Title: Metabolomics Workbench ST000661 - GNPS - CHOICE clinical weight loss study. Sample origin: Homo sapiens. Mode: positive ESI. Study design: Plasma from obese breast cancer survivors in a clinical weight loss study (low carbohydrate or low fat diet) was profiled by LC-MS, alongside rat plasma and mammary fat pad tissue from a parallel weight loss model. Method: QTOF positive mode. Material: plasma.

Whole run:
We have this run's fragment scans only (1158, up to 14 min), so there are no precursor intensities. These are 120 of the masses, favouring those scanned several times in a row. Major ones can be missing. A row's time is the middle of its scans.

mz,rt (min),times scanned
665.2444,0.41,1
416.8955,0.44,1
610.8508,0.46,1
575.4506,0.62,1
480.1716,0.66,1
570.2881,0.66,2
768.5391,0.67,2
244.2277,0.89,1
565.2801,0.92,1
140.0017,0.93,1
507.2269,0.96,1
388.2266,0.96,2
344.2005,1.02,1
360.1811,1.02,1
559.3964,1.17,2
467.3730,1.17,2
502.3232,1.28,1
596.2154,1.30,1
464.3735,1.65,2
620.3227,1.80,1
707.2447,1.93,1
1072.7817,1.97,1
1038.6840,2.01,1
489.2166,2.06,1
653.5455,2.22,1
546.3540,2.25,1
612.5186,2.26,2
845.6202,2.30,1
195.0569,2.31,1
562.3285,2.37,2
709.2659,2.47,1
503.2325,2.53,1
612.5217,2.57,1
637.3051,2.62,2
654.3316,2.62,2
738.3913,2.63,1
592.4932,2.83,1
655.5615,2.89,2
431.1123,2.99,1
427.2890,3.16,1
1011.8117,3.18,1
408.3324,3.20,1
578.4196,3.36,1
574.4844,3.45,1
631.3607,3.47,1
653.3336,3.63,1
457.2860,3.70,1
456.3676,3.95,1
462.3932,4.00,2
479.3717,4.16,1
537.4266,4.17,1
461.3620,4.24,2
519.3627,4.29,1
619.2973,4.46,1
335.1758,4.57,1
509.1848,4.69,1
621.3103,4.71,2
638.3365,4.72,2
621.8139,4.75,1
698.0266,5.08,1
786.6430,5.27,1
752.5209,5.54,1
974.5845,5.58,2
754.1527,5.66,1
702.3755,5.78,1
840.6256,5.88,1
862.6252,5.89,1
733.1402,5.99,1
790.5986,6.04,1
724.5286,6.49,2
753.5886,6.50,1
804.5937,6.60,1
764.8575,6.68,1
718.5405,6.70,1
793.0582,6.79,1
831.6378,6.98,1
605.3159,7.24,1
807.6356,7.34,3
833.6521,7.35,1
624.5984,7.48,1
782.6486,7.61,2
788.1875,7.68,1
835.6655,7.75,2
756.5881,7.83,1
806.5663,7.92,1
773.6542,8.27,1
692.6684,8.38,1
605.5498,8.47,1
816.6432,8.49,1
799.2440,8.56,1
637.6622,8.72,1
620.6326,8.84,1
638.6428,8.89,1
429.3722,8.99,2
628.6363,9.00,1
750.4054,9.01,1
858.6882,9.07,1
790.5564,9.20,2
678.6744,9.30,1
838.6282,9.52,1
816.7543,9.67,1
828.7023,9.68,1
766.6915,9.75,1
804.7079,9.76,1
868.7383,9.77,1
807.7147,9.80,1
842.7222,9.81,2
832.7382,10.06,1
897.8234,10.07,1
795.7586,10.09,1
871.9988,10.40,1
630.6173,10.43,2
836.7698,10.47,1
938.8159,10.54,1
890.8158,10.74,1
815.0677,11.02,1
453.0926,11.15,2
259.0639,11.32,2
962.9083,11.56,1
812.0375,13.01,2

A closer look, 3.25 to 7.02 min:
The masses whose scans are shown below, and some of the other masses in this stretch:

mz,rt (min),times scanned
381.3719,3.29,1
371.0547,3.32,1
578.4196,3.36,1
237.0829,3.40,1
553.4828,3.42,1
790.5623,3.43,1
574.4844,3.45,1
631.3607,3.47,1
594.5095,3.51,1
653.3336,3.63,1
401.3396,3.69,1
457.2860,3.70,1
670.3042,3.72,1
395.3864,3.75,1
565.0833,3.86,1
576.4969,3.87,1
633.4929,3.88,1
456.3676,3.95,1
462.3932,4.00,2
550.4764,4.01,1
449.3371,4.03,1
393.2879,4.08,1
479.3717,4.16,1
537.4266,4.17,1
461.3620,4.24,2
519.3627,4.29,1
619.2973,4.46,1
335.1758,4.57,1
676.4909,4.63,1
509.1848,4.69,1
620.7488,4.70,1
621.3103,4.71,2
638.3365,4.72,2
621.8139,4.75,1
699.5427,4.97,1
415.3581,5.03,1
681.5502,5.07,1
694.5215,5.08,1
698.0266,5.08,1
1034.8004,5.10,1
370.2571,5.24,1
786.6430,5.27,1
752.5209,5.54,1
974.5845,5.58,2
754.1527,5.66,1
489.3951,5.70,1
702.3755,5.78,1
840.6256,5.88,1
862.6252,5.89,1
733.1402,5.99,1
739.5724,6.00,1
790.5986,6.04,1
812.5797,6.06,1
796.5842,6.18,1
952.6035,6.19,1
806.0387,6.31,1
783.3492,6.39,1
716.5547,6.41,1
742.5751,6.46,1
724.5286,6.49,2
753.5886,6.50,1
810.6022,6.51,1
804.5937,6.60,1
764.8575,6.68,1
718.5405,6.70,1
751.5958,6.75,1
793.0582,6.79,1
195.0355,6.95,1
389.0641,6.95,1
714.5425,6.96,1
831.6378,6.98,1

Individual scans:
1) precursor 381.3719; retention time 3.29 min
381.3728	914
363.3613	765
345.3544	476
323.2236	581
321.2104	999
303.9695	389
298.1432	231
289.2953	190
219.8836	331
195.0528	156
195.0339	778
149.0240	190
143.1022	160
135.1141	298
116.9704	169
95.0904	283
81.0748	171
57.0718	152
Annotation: Best ion formula, uncertain: C25H49O2+. This scan alone may not settle the call.

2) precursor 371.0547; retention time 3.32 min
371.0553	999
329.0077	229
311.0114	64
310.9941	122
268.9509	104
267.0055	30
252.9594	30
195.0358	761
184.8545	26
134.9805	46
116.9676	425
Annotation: Reads as metal adduct ion. (p = 0.78)

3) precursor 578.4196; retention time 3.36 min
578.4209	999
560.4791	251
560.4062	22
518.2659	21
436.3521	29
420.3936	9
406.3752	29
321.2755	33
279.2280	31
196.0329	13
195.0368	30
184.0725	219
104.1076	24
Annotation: Level 3: LPC 22:1 | C30H60NO7P | [M+H]+. The chain is known only by its carbons and double bonds.
Peak formulas, by exact mass:
- m/z 104.1076 C5H14NO+
- m/z 184.0725 C5H15NO4P+
- m/z 560.4062 C30H59NO6P+ (H2O lost)
- m/z 578.4209 C30H61NO7P+ (precursor)

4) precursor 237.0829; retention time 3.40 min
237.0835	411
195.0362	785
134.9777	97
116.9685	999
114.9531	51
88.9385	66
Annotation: Reads as inorganic or metal-containing ion. (p = 0.93)

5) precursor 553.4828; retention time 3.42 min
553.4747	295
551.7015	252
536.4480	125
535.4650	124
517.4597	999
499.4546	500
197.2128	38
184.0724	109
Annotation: Best ion formula, uncertain: C34H65O5+. (p = 0.50).
Peak formulas, by exact mass:
- m/z 499.4546 C34H59O2+ (3 H2O lost)
- m/z 517.4597 C34H61O3+ (2 H2O lost)

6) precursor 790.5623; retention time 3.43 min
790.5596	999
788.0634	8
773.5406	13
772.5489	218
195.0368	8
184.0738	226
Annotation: Best ion formula, uncertain: C42H81NO10P+. (p = 0.74). Class: Glycerophospholipids.
Peak formulas, by exact mass:
- m/z 184.0738 C5H15NO4P+
- m/z 772.5489 C42H79NO9P+ (H2O lost)
- m/z 790.5596 C42H81NO10P+ (precursor)

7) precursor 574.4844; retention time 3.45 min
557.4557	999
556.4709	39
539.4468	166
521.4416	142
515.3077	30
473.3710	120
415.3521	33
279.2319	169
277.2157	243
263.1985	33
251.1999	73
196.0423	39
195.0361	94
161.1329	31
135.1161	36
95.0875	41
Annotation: The ion is C36H64NO4+. (p = 0.99).
Peak formulas, by exact mass:
- m/z 251.1999 C16H27O2+
- m/z 277.2157 C18H29O2+
- m/z 279.2319 C18H31O2+
- m/z 521.4416 C32H59NO4+•
- m/z 539.4468 C36H59O3+ (H2O + NH3 lost)
- m/z 557.4557 C36H61O4+ (NH3 lost)

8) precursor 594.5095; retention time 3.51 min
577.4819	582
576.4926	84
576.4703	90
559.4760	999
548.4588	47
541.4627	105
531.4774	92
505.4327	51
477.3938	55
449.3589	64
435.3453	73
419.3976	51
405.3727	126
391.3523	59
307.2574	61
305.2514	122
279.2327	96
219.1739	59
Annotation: Ion C36H68NO5+, likely [M+NH4]+ of C36H64O5; structure open. (p = 0.83).
Peak formulas, by exact mass:
- m/z 219.1739 C15H23O+
- m/z 279.2327 C18H31O2+
- m/z 405.3727 C27H49O2+
- m/z 435.3453 C27H47O4+
- m/z 477.3938 C30H53O4+
- m/z 531.4774 C35H63O3+ (CH5NO2 lost)
- m/z 541.4627 C36H61O3+ (2 H2O + NH3 lost)
- m/z 559.4760 C36H63O4+ (H2O + NH3 lost)
- m/z 577.4819 C36H65O5+ (NH3 lost)

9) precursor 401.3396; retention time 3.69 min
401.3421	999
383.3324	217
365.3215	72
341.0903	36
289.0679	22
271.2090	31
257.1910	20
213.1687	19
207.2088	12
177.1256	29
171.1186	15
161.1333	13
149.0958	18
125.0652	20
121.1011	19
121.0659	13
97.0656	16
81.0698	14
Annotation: Best ion formula, uncertain: C27H45O2+. (p = 0.90). Class: Steroids and steroid derivatives.
Peak formulas, by exact mass:
- m/z 81.0698 C6H9+
- m/z 97.0656 C6H9O+
- m/z 121.0659 C8H9O+
- m/z 121.1011 C9H13+
- m/z 149.0958 C10H13O+
- m/z 161.1333 C12H17+
- m/z 257.1910 C18H25O+
- m/z 365.3215 C27H41+ (2 H2O lost)
- m/z 383.3324 C27H43O+ (H2O lost)
- m/z 401.3421 C27H45O2+ (precursor)

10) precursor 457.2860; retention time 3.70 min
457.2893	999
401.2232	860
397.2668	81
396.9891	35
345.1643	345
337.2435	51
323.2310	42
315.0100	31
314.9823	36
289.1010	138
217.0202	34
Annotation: Best ion formula, uncertain: C28H42O3P+. (p = 0.71).
Peak formulas, by exact mass:
- m/z 289.1010 C16H18O3P+
- m/z 401.2232 C24H34O3P+ (C4H8 lost)
- m/z 457.2893 C28H42O3P+ (precursor)
Structure candidates for C28H41O3P [M+H]+, most likely first:
- CC(C)(C)c1cc(C(C)(C)C)c2op(O)oc3c(C(C)(C)C)cc(C(C)(C)C)cc3c2c1, p=27%
- something else, p=73%

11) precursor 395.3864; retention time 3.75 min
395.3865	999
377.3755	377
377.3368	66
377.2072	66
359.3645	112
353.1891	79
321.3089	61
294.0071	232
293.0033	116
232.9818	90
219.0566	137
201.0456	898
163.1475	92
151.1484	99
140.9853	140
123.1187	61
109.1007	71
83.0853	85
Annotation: Precursor loses H2O to 377.3755, 2 H2O to 359.3645. Fragments with one fitting formula: 151.1484 C11H19+, 109.1007 C8H13+, 83.0853 C6H11+.

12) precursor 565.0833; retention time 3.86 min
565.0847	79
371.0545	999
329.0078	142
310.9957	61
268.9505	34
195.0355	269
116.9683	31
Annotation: Candidate ion formulas, none certain: C16H27N2O16P2+ 0.14.

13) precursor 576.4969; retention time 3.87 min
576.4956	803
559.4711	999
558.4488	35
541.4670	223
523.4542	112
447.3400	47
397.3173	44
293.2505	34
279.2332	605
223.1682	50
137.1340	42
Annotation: Ion C36H66NO4+, likely [M+NH4]+ of C36H62O4; structure open. (p = 0.96).
Peak formulas, by exact mass:
- m/z 279.2332 C18H31O2+
- m/z 523.4542 C36H59O2+ (2 H2O + NH3 lost)
- m/z 559.4711 C36H63O4+ (NH3 lost)
- m/z 576.4956 C36H66NO4+ (precursor)

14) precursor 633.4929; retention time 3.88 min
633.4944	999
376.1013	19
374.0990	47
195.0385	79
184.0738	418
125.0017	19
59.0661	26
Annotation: Level 3: SM 29:1;O2 | C34H69N2O6P | [M+H]+.
Peak formulas, by exact mass:
- m/z 184.0738 C5H15NO4P+
- m/z 633.4944 C34H70N2O6P+ (precursor)

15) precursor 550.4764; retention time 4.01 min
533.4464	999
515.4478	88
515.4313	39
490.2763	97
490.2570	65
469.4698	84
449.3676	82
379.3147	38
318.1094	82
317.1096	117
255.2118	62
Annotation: Candidate ion formulas, none certain: C36H60N3O+ 0.32.

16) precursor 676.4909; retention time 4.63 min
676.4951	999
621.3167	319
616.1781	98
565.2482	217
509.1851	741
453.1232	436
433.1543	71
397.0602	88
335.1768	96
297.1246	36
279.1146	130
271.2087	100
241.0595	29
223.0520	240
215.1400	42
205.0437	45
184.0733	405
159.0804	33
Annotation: PC 28:1, C36H70NO8P, [M+H]+; phosphatidylcholine by its class-specific fragments.
Peak formulas, by exact mass:
- m/z 159.0804 C11H11O+
- m/z 184.0733 C5H15NO4P+
- m/z 223.0520 C11H12O3P+
- m/z 279.1146 C15H20O3P+
- m/z 297.1246 C15H22O4P+
- m/z 335.1768 C19H28O3P+
- m/z 676.4951 C36H71NO8P+ (precursor)

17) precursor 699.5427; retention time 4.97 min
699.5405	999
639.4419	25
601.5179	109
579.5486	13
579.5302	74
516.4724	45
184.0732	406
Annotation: Ion C39H76N2O6P+, likely [M+H]+ of C39H75N2O6P; structure open. (p = 0.76).
Peak formulas, by exact mass:
- m/z 184.0732 C5H15NO4P+
- m/z 699.5405 C39H76N2O6P+ (precursor)

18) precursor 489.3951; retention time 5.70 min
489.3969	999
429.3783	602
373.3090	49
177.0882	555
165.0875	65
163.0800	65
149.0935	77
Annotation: Best ion formula, uncertain: C31H53O4+. This scan alone may not settle the call. Much of the strong signal is not assigned to this ion.

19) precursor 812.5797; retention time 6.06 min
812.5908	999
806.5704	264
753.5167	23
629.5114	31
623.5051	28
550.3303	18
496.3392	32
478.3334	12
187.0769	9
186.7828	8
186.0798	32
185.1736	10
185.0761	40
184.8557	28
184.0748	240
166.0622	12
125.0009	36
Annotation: The ion is C45H83NO9P+. (p = 1.00). Class: Glycerophospholipids.
Peak formulas, by exact mass:
- m/z 125.0009 C2H6O4P+
- m/z 166.0622 C5H13NO3P+
- m/z 184.0748 C5H15NO4P+
- m/z 496.3392 C24H51NO7P+
- m/z 629.5114 C40H69O5+
- m/z 812.5908 C45H83NO9P+ (precursor)

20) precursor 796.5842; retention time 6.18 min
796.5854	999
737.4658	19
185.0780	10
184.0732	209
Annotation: Best ion formula, uncertain: C45H83NO8P+. (p = 0.88). Class: Glycerophospholipids.
Peak formulas, by exact mass:
- m/z 184.0732 C5H15NO4P+
- m/z 796.5854 C45H83NO8P+ (precursor)

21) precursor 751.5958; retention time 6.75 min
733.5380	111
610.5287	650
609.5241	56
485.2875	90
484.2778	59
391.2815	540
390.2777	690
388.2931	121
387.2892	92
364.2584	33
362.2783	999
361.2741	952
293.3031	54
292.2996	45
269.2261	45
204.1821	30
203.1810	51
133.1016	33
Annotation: Candidate ion formulas, none certain: C40H84N2O8P+ 0.19.

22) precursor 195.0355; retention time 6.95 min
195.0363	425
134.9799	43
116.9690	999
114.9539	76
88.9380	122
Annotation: Reads as inorganic or metal-containing ion. (p = 0.80)

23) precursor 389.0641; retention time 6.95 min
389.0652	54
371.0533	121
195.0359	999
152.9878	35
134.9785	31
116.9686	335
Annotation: The ion at 195.0359 would be the monomer if this is a proton-bound dimer. Precursor loses H2O to 371.0533.

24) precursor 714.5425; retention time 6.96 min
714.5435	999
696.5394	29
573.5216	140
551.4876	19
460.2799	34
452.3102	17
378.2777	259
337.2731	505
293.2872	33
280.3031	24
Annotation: Best ion formula, uncertain: C40H77NO7P+.
Peak formulas, by exact mass:
- m/z 337.2731 C21H37O3+
- m/z 573.5216 C38H69O3+
- m/z 714.5435 C40H77NO7P+ (precursor)

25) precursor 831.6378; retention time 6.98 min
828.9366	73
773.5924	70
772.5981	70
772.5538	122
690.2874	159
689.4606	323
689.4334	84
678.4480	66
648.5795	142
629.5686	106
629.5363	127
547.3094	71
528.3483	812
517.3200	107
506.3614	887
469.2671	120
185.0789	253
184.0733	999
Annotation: A weak lead: SM 44:7;O2, C49H87N2O6P, [M+H]+. (p = 0.59).
Peak formulas, by exact mass:
- m/z 184.0733 C5H15NO4P+
- m/z 506.3614 C26H53NO6P+
- m/z 517.3200 C29H46N2O4P+
- m/z 629.5363 C36H74N2O4P+
- m/z 772.5981 C47H83NO5P+ (C2H5NO lost)
- m/z 773.5924 C46H82N2O5P+ (C3H6O lost)

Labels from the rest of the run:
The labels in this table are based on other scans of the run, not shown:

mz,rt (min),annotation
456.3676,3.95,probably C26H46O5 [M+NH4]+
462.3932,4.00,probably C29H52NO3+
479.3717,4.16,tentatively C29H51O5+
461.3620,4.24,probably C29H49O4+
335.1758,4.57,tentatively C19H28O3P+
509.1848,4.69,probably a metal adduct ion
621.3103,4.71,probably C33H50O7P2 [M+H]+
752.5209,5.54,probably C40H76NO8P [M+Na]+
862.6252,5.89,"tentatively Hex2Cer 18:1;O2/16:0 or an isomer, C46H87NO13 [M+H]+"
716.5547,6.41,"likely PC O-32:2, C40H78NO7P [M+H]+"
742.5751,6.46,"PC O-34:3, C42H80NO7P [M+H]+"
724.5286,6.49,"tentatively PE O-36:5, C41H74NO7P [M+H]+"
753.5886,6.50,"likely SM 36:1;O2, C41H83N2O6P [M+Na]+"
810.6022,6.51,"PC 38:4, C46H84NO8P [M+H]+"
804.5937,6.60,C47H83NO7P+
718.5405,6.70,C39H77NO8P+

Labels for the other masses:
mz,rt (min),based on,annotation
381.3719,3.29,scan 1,tentatively C25H49O2+
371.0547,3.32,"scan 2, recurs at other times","probably a metal adduct ion (perhaps background, or a peak's tail)"
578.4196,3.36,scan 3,"LPC 22:1, C30H60NO7P [M+H]+"
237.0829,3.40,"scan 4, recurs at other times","probably an inorganic or metal-containing ion (perhaps background, or a peak's tail)"
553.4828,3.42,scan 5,tentatively C34H65O5+
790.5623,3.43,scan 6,tentatively C42H81NO10P+
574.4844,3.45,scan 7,C36H64NO4+
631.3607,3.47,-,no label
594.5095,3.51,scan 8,probably C36H64O5 [M+NH4]+
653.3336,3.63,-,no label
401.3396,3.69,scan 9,tentatively C27H45O2+
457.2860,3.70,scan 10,tentatively C28H42O3P+
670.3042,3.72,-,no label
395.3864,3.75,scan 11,no label
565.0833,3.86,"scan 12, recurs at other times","no label (perhaps background, or a peak's tail)"
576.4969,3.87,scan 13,probably C36H62O4 [M+NH4]+
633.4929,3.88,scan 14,"SM 29:1;O2, C34H69N2O6P [M+H]+"
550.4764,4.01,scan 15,no label
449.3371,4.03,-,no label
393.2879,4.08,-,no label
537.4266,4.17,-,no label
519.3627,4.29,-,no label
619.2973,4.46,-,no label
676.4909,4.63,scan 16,"PC 28:1, C36H70NO8P [M+H]+"
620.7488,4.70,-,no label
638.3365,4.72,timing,probably [M+NH4]+ of the molecule that gives 621.3103 (C33H50O7P2)
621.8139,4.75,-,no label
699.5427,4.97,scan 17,probably C39H75N2O6P [M+H]+
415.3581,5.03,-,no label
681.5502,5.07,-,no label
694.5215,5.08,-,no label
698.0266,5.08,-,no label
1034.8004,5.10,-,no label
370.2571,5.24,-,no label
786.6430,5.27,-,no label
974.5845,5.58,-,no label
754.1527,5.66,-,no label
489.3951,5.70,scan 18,tentatively C31H53O4+ (the spectrum may be mixed)
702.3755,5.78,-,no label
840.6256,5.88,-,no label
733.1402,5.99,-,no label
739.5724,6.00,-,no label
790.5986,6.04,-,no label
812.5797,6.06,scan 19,C45H83NO9P+
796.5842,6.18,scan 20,tentatively C45H83NO8P+
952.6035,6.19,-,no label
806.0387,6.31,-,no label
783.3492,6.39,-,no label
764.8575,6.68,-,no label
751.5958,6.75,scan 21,no label
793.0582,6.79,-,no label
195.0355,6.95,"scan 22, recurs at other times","probably an inorganic or metal-containing ion (perhaps background, or a peak's tail)"
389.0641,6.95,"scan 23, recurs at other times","no label (perhaps background, or a peak's tail)"
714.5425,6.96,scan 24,tentatively C40H77NO7P+
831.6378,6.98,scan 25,"tentatively SM 44:7;O2, C49H87N2O6P [M+H]+"

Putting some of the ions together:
- At 4.71 min, 2 masses probably come from one molecule, C33H50O7P2: 621.3103 [M+H]+ and 638.3365 [M+NH4]+.